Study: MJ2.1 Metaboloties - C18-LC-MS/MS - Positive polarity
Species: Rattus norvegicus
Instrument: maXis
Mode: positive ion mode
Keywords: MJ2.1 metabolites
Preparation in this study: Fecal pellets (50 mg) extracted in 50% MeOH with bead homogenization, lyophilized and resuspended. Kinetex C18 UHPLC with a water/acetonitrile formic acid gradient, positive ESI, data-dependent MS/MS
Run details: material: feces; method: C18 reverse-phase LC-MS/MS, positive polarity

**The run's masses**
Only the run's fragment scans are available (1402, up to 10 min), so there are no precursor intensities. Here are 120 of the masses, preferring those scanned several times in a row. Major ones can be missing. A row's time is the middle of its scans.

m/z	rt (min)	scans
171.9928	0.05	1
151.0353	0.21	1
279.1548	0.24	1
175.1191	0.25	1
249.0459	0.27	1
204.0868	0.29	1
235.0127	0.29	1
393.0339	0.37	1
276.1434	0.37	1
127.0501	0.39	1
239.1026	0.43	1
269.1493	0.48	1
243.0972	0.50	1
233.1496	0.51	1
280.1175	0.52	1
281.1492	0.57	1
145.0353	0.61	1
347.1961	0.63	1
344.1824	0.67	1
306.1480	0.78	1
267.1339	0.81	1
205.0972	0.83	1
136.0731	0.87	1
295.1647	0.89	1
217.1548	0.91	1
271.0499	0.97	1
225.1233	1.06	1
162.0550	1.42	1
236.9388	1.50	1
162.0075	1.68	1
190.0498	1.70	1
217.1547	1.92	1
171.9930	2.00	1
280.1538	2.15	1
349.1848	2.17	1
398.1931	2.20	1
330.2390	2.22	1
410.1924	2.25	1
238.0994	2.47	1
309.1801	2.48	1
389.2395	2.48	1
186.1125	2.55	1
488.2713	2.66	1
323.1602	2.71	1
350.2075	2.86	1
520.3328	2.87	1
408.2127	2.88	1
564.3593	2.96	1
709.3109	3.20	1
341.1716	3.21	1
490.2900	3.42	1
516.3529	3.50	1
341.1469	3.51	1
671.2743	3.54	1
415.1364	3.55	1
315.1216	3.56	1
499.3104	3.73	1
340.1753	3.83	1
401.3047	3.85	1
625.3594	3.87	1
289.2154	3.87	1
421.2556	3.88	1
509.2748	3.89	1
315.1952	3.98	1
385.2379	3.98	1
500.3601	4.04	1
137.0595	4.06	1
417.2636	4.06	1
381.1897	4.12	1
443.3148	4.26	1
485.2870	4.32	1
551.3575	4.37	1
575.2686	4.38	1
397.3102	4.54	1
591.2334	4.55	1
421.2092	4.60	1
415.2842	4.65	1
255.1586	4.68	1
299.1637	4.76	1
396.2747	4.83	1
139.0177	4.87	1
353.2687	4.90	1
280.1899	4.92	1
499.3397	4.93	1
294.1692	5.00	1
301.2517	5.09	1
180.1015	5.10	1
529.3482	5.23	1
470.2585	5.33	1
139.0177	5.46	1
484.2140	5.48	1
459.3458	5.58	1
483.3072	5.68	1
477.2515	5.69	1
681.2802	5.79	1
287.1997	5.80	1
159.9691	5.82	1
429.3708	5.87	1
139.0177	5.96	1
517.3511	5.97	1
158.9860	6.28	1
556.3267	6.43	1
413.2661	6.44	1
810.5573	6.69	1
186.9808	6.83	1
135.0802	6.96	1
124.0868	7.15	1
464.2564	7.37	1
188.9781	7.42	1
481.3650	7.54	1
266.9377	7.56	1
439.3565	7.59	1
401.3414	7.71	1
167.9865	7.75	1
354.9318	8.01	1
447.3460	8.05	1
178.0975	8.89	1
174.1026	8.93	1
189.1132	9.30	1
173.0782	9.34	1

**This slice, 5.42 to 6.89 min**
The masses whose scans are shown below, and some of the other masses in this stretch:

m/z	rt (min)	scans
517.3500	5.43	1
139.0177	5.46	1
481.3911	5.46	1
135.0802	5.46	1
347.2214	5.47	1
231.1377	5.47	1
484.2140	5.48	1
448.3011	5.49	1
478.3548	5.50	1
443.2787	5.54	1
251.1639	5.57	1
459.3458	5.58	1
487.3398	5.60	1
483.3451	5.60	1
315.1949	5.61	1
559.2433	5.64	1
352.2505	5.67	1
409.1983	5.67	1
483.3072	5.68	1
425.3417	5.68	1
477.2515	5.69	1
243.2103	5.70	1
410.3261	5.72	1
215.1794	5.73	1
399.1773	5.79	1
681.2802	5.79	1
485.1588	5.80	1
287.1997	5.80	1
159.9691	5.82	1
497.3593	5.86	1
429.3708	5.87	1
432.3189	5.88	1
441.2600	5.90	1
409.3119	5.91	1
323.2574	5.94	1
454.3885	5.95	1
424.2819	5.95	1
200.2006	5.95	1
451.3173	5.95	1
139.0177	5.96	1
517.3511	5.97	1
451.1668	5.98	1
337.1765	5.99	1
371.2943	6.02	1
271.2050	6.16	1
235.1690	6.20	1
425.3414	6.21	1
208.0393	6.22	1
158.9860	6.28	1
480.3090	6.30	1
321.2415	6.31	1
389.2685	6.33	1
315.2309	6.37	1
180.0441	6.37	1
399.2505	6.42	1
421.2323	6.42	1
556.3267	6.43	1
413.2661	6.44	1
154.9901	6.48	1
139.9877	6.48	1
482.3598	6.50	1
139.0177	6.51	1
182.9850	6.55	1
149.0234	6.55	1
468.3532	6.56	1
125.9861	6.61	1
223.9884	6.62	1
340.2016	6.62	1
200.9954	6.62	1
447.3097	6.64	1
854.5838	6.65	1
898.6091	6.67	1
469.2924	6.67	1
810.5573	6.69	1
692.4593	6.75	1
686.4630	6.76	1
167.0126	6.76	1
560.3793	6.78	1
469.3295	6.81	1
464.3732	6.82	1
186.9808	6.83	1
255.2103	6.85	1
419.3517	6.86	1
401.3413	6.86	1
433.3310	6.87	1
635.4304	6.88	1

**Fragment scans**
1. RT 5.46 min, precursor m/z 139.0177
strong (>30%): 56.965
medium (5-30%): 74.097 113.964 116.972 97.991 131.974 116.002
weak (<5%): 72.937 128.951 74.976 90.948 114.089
Reads as inorganic or metal-containing ion.

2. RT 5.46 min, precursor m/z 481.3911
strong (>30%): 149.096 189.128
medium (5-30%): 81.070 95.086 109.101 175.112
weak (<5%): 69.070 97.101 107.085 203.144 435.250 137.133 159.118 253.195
Best ion formula, uncertain: C29H53O5+. A better scan would help confirm this.
Peak assignments: m/z 69.070 C5H9+; m/z 81.070 C6H9+; m/z 95.086 C7H11+; m/z 109.101 C8H13+; m/z 149.096 C10H13O+; m/z 175.112 C12H15O+; m/z 189.128 C13H17O+

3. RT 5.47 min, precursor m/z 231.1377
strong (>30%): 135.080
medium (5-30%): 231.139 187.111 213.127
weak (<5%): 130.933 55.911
The ion is C15H19O2+.
Peak assignments: m/z 135.080 C9H11O+; m/z 187.111 C13H15O+; m/z 213.127 C15H17O+; m/z 231.139 precursor

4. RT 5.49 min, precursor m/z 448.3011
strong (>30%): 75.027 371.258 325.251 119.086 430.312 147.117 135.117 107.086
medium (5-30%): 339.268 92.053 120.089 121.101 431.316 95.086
Small ions: 147.117 C11H15+, 135.117 C10H15+, 121.101 C9H13+, 119.086 C9H11+, 107.086 C8H11+, 95.086 C7H11+.

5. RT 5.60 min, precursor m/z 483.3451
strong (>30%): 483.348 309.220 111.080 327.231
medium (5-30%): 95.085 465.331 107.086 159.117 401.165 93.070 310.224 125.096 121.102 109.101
Candidate ion formulas, none certain: C31H47O4+, score 0.80; C29H48NaO4+, score 0.14. Assuming C31H47O4+: peaks explained: 327.231 C22H31O2+, 309.220 C22H29O+, 159.117 C12H15+, 125.096 C8H13O+, 121.102 C9H13+, 111.080 C7H11O+, 109.101 C8H13+, 107.086 C8H11+, 95.085 C7H11+, 93.070 C7H9+.

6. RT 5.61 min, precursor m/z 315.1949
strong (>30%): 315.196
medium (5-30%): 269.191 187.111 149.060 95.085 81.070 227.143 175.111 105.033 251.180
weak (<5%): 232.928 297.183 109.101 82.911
The ion is C20H27O3+.
Peak assignments: m/z 81.070 C6H9+; m/z 95.085 C7H11+; m/z 105.033 C7H5O+; m/z 109.101 C8H13+; m/z 149.060 C9H9O2+; m/z 175.111 C12H15O+; m/z 187.111 C13H15O+; m/z 227.143 C16H19O+; m/z 251.180 C19H23+; m/z 269.191 C19H25O+; m/z 315.196 precursor

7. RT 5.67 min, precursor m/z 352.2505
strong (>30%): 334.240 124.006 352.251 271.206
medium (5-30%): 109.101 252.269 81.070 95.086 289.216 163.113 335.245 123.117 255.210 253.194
C17H38NO4S+; most likely C17H37NO4S as [M+H]+. No structure assigned.
Peak assignments: m/z 81.070 C6H9+; m/z 95.086 C7H11+; m/z 109.101 C8H13+; m/z 123.117 C9H15+; m/z 124.006 C2H6NO3S+; m/z 252.269 C17H34N+; m/z 334.240 C17H36NO3S+; m/z 352.251 precursor

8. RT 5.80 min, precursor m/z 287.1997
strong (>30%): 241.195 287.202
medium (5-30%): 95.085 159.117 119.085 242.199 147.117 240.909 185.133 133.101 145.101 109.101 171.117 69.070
The ion is C19H27O2+.
Peak assignments: m/z 69.070 C5H9+; m/z 95.085 C7H11+; m/z 109.101 C8H13+; m/z 119.085 C9H11+; m/z 133.101 C10H13+; m/z 145.101 C11H13+; m/z 147.117 C11H15+; m/z 159.117 C12H15+; m/z 171.117 C13H15+; m/z 185.133 C14H17+; m/z 241.195 C18H25+; m/z 287.202 precursor

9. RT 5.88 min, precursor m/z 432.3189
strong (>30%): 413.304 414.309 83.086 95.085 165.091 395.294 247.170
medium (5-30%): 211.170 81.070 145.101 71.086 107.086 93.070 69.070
The ion is C27H43O4+. The selected precursor is its M+1 isotope peak.

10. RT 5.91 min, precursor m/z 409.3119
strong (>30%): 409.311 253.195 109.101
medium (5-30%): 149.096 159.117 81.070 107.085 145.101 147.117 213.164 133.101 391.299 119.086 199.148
Best ion formula, uncertain: C28H41O2+. Another ion of the same compound would help confirm this.
Peak assignments: m/z 81.070 C6H9+; m/z 107.085 C8H11+; m/z 109.101 C8H13+; m/z 119.086 C9H11+; m/z 133.101 C10H13+; m/z 145.101 C11H13+; m/z 147.117 C11H15+; m/z 149.096 C10H13O+; m/z 159.117 C12H15+; m/z 199.148 C15H19+; m/z 213.164 C16H21+; m/z 253.195 C19H25+; m/z 391.299 C28H39O+; m/z 409.311 precursor

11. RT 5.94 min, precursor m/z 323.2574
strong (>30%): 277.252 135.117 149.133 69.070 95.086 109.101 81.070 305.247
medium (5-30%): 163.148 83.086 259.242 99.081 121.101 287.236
C20H35O3+; most likely C20H34O3 as [M+H]+. No structure assigned.
Structure candidates for C20H34O3 [M+H]+, most likely first: Imbricatolic Acid, C=C1CCC2C(C)(C(=O)O)CCCC2(C)C1CCC(C)CCO (0.13); other (0.87)
Peak assignments: m/z 69.070 C5H9+; m/z 81.070 C6H9+; m/z 83.086 C6H11+; m/z 95.086 C7H11+; m/z 99.081 C6H11O+; m/z 109.101 C8H13+; m/z 121.101 C9H13+; m/z 135.117 C10H15+; m/z 149.133 C11H17+; m/z 163.148 C12H19+; m/z 259.242 C19H31+; m/z 277.252 C19H33O+; m/z 287.236 C20H31O+; m/z 305.247 C20H33O2+

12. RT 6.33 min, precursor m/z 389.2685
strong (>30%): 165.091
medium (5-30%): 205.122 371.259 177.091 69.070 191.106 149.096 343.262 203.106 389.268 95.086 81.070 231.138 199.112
The ion is C24H37O4+. Class: Prenol lipids.
Peak assignments: m/z 69.070 C5H9+; m/z 81.070 C6H9+; m/z 95.086 C7H11+; m/z 149.096 C10H13O+; m/z 165.091 C10H13O2+; m/z 177.091 C11H13O2+; m/z 191.106 C12H15O2+; m/z 199.112 C14H15O+; m/z 203.106 C13H15O2+; m/z 205.122 C13H17O2+; m/z 231.138 C15H19O2+; m/z 343.262 C23H35O2+; m/z 371.259 C24H35O3+; m/z 389.268 precursor

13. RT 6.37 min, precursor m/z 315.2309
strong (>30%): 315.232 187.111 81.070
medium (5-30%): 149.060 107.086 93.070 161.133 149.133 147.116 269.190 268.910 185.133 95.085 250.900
The ion is C21H31O2+.
Structure candidates, most likely first: oxymetholone, CC12CC(=CO)C(=O)CC1CCC1C2CCC2(C)C1CCC2(C)O as [M+H-H2O]+ (0.19); Alfaxalone, CC(=O)C1CCC2C3CCC4CC(O)CCC4(C)C3C(=O)CC12C as [M+H-H2O]+ (0.06); CC12CCC3C(CCC4CCCCC43C)C1CC=C2C(=O)C(O)O as [M+H-H2O]+ (0.05); 3alpha-Hydroxytibolone, C#CC1(O)CCC2C3C(C)CC4=C(CCC(O)C4)C3CCC21C as [M+H]+ (0.05); other (0.65)
Peak assignments: m/z 81.070 C6H9+; m/z 93.070 C7H9+; m/z 95.085 C7H11+; m/z 107.086 C8H11+; m/z 147.116 C11H15+; m/z 149.060 C9H9O2+; m/z 149.133 C11H17+; m/z 161.133 C12H17+; m/z 185.133 C14H17+; m/z 187.111 C13H15O+; m/z 269.190 C19H25O+; m/z 315.232 precursor

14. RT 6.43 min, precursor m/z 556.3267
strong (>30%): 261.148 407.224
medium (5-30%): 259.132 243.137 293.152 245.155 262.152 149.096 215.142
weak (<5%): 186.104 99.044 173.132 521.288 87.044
Best ion formula, uncertain: C32H46NO7+.
Peak assignments: m/z 99.044 C5H7O2+; m/z 149.096 C10H13O+; m/z 215.142 C15H19O+; m/z 243.137 C16H19O2+; m/z 245.155 C16H21O2+; m/z 259.132 C16H19O3+; m/z 261.148 C16H21O3+

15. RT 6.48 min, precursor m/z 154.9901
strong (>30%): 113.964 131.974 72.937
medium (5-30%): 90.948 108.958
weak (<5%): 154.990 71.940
Reads as inorganic or metal-containing ion.

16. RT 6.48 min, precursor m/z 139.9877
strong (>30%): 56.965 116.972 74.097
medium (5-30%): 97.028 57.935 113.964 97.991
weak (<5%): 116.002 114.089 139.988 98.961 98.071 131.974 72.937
Reads as inorganic or metal-containing ion.

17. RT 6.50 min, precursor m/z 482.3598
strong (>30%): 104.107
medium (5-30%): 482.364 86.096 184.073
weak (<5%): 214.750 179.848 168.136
Probably LPC O-16:0, C24H52NO6P, as [M+H]+.
Peak assignments: m/z 86.096 C5H12N+; m/z 104.107 C5H14NO+; m/z 184.073 C5H15NO4P+; m/z 482.364 precursor

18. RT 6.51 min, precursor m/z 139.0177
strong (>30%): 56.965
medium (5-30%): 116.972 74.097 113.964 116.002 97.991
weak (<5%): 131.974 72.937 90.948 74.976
Reads as inorganic or metal-containing ion.

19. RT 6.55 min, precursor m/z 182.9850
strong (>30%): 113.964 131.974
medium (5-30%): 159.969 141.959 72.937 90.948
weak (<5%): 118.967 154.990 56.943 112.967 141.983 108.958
Reads as inorganic or metal-containing ion.

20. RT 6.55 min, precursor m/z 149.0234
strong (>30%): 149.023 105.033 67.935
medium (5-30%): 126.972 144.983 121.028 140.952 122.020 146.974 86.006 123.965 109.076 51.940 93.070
The ion is C8H5O3+. A better scan would help confirm this.

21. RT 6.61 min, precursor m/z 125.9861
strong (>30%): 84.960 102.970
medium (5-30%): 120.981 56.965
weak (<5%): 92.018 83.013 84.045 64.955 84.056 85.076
Reads as calcium adduct ion (CaC3H4NO2+).

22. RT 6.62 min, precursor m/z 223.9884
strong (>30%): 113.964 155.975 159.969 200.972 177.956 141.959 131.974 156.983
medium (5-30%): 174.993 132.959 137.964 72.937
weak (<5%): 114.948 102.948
Reads as inorganic or metal-containing ion.

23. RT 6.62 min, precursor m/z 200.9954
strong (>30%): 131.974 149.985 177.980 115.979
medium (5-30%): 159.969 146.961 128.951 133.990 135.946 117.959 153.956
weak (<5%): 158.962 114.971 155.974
Reads as inorganic or metal-containing ion.

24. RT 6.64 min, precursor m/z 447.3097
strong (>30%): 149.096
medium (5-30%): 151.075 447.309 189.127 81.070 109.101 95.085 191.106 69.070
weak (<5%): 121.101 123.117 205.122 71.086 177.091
Best ion formula, uncertain: C27H43O5+. A better scan would help confirm this.
Peak assignments: m/z 69.070 C5H9+; m/z 71.086 C5H11+; m/z 81.070 C6H9+; m/z 95.085 C7H11+; m/z 109.101 C8H13+; m/z 121.101 C9H13+; m/z 123.117 C9H15+; m/z 149.096 C10H13O+; m/z 151.075 C9H11O2+; m/z 177.091 C11H13O2+; m/z 189.127 C13H17O+; m/z 191.106 C12H15O2+; m/z 205.122 C13H17O2+; m/z 447.309 precursor

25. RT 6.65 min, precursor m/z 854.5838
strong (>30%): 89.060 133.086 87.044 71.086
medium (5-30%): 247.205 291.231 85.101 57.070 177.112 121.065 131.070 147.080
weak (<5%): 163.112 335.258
Tentatively CCCCCCCCCc1ccc(OCCOCCOCCOCCOCCOCCOCCOCCOCCOCCOCCOCCOCCOCCO)cc1 or a related isomer (C43H80O15, [M+NH4]+).
Structure candidates for C43H80O15 [M+NH4]+, most likely first: CCCCCCCCCc1ccc(OCCOCCOCCOCCOCCOCCOCCOCCOCCOCCOCCOCCOCCOCCO)cc1 (0.33); CCC(C)CCC(CC)c1ccc(OCCOCCOCCOCCOCCOCCOCCOCCOCCOCCOCCOCCOCCOCCO)cc1 (0.06); CCCCCCC(C)(C)c1ccc(OCCOCCOCCOCCOCCOCCOCCOCCOCCOCCOCCOCCOCCOCCO)cc1 (0.04); other (0.57)
Peak assignments: m/z 57.070 C4H9+; m/z 71.086 C5H11+; m/z 85.101 C6H13+; m/z 87.044 C4H7O2+; m/z 89.060 C4H9O2+; m/z 121.065 C8H9O+; m/z 131.070 C6H11O3+; m/z 133.086 C6H13O3+; m/z 147.080 C10H11O+; m/z 177.112 C8H17O4+; m/z 247.205 C17H27O+; m/z 291.231 C19H31O2+

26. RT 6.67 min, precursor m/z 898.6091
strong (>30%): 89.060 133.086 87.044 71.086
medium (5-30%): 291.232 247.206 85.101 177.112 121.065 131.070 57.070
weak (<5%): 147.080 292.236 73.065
Tentatively CCCCCCCCCc1ccc(OCCOCCOCCOCCOCCOCCOCCOCCOCCOCCOCCOCCOCCOCCOCCO)cc1 or a related isomer (C45H84O16, [M+NH4]+). Class: Phenol ethers.
Structure candidates for C45H84O16 [M+NH4]+, most likely first: CCCCCCCCCc1ccc(OCCOCCOCCOCCOCCOCCOCCOCCOCCOCCOCCOCCOCCOCCOCCO)cc1 (0.38); CCCCCCCCCc1ccccc1OCCOCCOCCOCCOCCOCCOCCOCCOCCOCCOCCOCCOCCOCCOCCO (0.06); CCC(C)CCC(CC)c1ccc(OCCOCCOCCOCCOCCOCCOCCOCCOCCOCCOCCOCCOCCOCCOCCO)cc1 (0.04); CCCCCCC(C)(C)c1ccc(OCCOCCOCCOCCOCCOCCOCCOCCOCCOCCOCCOCCOCCOCCOCCO)cc1 (0.04); CCCCCC(C)(CC)c1ccc(OCCOCCOCCOCCOCCOCCOCCOCCOCCOCCOCCOCCOCCOCCOCCO)cc1 (0.03); other (0.45)
Peak assignments: m/z 57.070 C4H9+; m/z 71.086 C5H11+; m/z 85.101 C6H13+; m/z 87.044 C4H7O2+; m/z 89.060 C4H9O2+; m/z 121.065 C8H9O+; m/z 131.070 C6H11O3+; m/z 133.086 C6H13O3+; m/z 147.080 C10H11O+; m/z 177.112 C8H17O4+; m/z 247.206 C17H27O+; m/z 291.232 C19H31O2+

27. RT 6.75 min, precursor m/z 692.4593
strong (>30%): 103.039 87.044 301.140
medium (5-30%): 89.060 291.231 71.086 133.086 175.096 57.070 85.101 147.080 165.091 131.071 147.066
Tentatively CCCCCCCCCc1ccc(OCCOCCOCCOCCOCCOCCOCCOCCOCCOCC(=O)O)cc1 or a related isomer (C35H62O12, [M+NH4]+).
Structure candidates for C35H62O12 [M+NH4]+, most likely first: CCCCCCCCCc1ccc(OCCOCCOCCOCCOCCOCCOCCOCCOCCOCC(=O)O)cc1 (0.42); CCC(C)CCC(CC)c1ccc(OCCOCCOCCOCCOCCOCCOCCOCCOCCOCC(=O)O)cc1 (0.06); other (0.52)
Peak assignments: m/z 57.070 C4H9+; m/z 71.086 C5H11+; m/z 85.101 C6H13+; m/z 87.044 C4H7O2+; m/z 89.060 C4H9O2+; m/z 103.039 C4H7O3+; m/z 131.071 C6H11O3+; m/z 133.086 C6H13O3+; m/z 147.066 C6H11O4+; m/z 147.080 C10H11O+; m/z 165.091 C10H13O2+; m/z 175.096 C8H15O4+; m/z 291.231 C19H31O2+

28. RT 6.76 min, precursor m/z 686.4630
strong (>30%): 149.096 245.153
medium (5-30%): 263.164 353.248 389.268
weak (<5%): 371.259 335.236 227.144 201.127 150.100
Best ion formula, uncertain: C40H64NO8+.
Peak assignments: m/z 149.096 C10H13O+; m/z 227.144 C16H19O+; m/z 245.153 C16H21O2+; m/z 263.164 C16H23O3+; m/z 335.236 C24H31O+; m/z 353.248 C24H33O2+; m/z 371.259 C24H35O3+; m/z 389.268 C24H37O4+

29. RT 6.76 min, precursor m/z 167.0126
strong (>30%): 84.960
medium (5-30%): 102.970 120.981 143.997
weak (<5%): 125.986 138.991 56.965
Reads as inorganic or metal-containing ion.

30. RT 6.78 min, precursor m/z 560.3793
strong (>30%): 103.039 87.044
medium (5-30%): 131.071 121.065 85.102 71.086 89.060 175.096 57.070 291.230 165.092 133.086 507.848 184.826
Tentatively CCCCCCCCCc1ccc(OCCOCCOCCOCCOCCOCCOCC(=O)O)cc1 or a related isomer (C29H50O9, [M+NH4]+).
Structure candidates for C29H50O9 [M+NH4]+, most likely first: CCCCCCCCCc1ccc(OCCOCCOCCOCCOCCOCCOCC(=O)O)cc1 (0.36); CCC(C)CCC(CC)c1ccc(OCCOCCOCCOCCOCCOCCOCC(=O)O)cc1 (0.08); other (0.56)
Peak assignments: m/z 57.070 C4H9+; m/z 71.086 C5H11+; m/z 85.102 C6H13+; m/z 87.044 C4H7O2+; m/z 89.060 C4H9O2+; m/z 103.039 C4H7O3+; m/z 121.065 C8H9O+; m/z 131.071 C6H11O3+; m/z 133.086 C6H13O3+; m/z 175.096 C8H15O4+; m/z 291.230 C19H31O2+

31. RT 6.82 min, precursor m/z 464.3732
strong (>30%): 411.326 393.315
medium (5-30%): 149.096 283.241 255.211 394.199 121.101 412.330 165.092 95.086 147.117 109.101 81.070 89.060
C28H50NO4+; most likely C28H46O4 as [M+NH4]+. No structure assigned.
Peak assignments: m/z 81.070 C6H9+; m/z 95.086 C7H11+; m/z 109.101 C8H13+; m/z 121.101 C9H13+; m/z 147.117 C11H15+; m/z 149.096 C10H13O+; m/z 165.092 C10H13O2+; m/z 255.211 C19H27+; m/z 393.315 C28H41O+; m/z 411.326 C28H43O2+

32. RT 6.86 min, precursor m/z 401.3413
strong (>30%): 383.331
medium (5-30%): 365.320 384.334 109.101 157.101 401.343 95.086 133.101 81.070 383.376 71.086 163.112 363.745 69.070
The ion is C27H45O2+. Class: Steroids and steroid derivatives.
Peak assignments: m/z 69.070 C5H9+; m/z 71.086 C5H11+; m/z 81.070 C6H9+; m/z 95.086 C7H11+; m/z 109.101 C8H13+; m/z 133.101 C10H13+; m/z 157.101 C12H13+; m/z 163.112 C11H15O+; m/z 365.320 C27H41+; m/z 383.331 C27H43O+; m/z 401.343 precursor

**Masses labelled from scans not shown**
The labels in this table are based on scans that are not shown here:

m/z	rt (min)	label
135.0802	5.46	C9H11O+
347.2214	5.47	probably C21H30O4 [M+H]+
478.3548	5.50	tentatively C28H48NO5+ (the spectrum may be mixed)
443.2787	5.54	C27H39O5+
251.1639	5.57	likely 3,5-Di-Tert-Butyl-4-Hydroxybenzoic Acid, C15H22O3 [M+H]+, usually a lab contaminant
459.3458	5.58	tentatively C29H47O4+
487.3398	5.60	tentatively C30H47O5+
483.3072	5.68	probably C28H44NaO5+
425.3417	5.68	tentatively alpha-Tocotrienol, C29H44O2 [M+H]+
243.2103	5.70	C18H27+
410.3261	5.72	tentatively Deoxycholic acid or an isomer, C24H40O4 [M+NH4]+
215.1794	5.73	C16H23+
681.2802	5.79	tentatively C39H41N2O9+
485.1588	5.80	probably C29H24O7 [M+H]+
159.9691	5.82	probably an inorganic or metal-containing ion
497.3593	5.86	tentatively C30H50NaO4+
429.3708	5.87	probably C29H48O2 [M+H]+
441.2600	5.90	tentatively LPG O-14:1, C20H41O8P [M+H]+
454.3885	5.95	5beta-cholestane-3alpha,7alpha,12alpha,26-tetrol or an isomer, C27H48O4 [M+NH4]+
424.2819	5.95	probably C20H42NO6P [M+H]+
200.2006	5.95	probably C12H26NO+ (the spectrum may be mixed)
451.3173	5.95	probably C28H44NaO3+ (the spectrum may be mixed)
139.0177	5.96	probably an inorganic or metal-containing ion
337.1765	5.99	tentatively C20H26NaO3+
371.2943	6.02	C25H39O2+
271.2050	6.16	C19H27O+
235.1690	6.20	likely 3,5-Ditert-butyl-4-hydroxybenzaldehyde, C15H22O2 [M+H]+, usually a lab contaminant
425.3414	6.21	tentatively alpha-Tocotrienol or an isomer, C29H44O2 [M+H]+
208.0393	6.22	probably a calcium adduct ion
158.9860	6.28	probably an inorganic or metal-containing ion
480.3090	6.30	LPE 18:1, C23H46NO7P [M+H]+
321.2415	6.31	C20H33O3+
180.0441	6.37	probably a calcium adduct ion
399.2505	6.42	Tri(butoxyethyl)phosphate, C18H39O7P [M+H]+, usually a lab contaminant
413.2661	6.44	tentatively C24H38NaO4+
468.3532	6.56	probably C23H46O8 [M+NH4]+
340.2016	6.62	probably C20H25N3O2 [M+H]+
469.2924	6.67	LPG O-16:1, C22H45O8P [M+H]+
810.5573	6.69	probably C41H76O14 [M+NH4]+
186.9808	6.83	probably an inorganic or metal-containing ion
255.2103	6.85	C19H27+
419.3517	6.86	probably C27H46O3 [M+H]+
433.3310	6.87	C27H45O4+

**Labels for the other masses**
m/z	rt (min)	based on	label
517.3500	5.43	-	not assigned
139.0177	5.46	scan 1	probably an inorganic or metal-containing ion
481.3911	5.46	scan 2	tentatively C29H53O5+
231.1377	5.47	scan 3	C15H19O2+
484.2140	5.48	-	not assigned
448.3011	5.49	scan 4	not assigned
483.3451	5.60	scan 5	not assigned
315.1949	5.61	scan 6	C20H27O3+
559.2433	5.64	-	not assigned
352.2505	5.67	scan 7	probably C17H37NO4S [M+H]+
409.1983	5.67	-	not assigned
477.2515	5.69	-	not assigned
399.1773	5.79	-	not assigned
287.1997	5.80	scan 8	C19H27O2+
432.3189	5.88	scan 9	perhaps an isotope peak of C27H43O4+
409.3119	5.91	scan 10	tentatively C28H41O2+
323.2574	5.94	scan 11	probably C20H34O3 [M+H]+
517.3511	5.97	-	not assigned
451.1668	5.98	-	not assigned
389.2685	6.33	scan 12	C24H37O4+
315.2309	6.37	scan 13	C21H31O2+
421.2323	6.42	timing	probably [M+Na]+ of the molecule that gives 399.2505 (Tri(butoxyethyl)phosphate), usually a lab contaminant
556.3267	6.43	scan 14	tentatively C32H46NO7+
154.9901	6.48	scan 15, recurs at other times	probably an inorganic or metal-containing ion (perhaps background, or a peak's tail)
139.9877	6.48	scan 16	probably an inorganic or metal-containing ion
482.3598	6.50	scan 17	likely LPC O-16:0, C24H52NO6P [M+H]+
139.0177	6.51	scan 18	probably an inorganic or metal-containing ion
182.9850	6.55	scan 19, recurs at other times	probably an inorganic or metal-containing ion (perhaps background, or a peak's tail)
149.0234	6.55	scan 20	probably C8H5O3+
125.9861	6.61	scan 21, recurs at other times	probably a calcium adduct ion (perhaps background, or a peak's tail)
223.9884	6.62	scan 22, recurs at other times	probably an inorganic or metal-containing ion (perhaps background, or a peak's tail)
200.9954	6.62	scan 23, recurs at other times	probably an inorganic or metal-containing ion (perhaps background, or a peak's tail)
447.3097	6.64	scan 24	tentatively C27H43O5+
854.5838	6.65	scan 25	tentatively CCCCCCCCCc1ccc(OCCOCCOCCOCCOCCOCCOCCOCCOCCOCCOCCOCCOCCOCCO)cc1 or an isomer, C43H80O15 [M+NH4]+, usually a lab contaminant
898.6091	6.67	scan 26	tentatively CCCCCCCCCc1ccc(OCCOCCOCCOCCOCCOCCOCCOCCOCCOCCOCCOCCOCCOCCOCCO)cc1 or an isomer, C45H84O16 [M+NH4]+, usually a lab contaminant
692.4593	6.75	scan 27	tentatively CCCCCCCCCc1ccc(OCCOCCOCCOCCOCCOCCOCCOCCOCCOCC(=O)O)cc1 or an isomer, C35H62O12 [M+NH4]+, usually a lab contaminant
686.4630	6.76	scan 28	tentatively C40H64NO8+
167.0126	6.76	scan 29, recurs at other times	probably an inorganic or metal-containing ion (perhaps background, or a peak's tail)
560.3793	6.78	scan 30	tentatively CCCCCCCCCc1ccc(OCCOCCOCCOCCOCCOCCOCC(=O)O)cc1 or an isomer, C29H50O9 [M+NH4]+, usually a lab contaminant
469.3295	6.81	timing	probably [M+Na]+ of the molecule that gives 464.3732 (C28H46O4)
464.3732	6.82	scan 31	probably C28H46O4 [M+NH4]+
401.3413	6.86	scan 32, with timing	probably [M+H-H2O]+ of the molecule that gives 419.3517 (C27H46O3)
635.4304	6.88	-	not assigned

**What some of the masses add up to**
- At 6.42 min, 2 masses probably come from one molecule, Tri(butoxyethyl)phosphate (C18H39O7P), usually a lab contaminant: 399.2505 [M+H]+ and 421.2323 [M+Na]+.
- At 6.82 min, 2 masses probably come from one molecule, C28H46O4: 464.3732 [M+NH4]+ and 469.3295 [M+Na]+.
- At 6.86 min, 2 masses probably come from one molecule, C27H46O3: 419.3517 [M+H]+ and 401.3413 [M+H-H2O]+.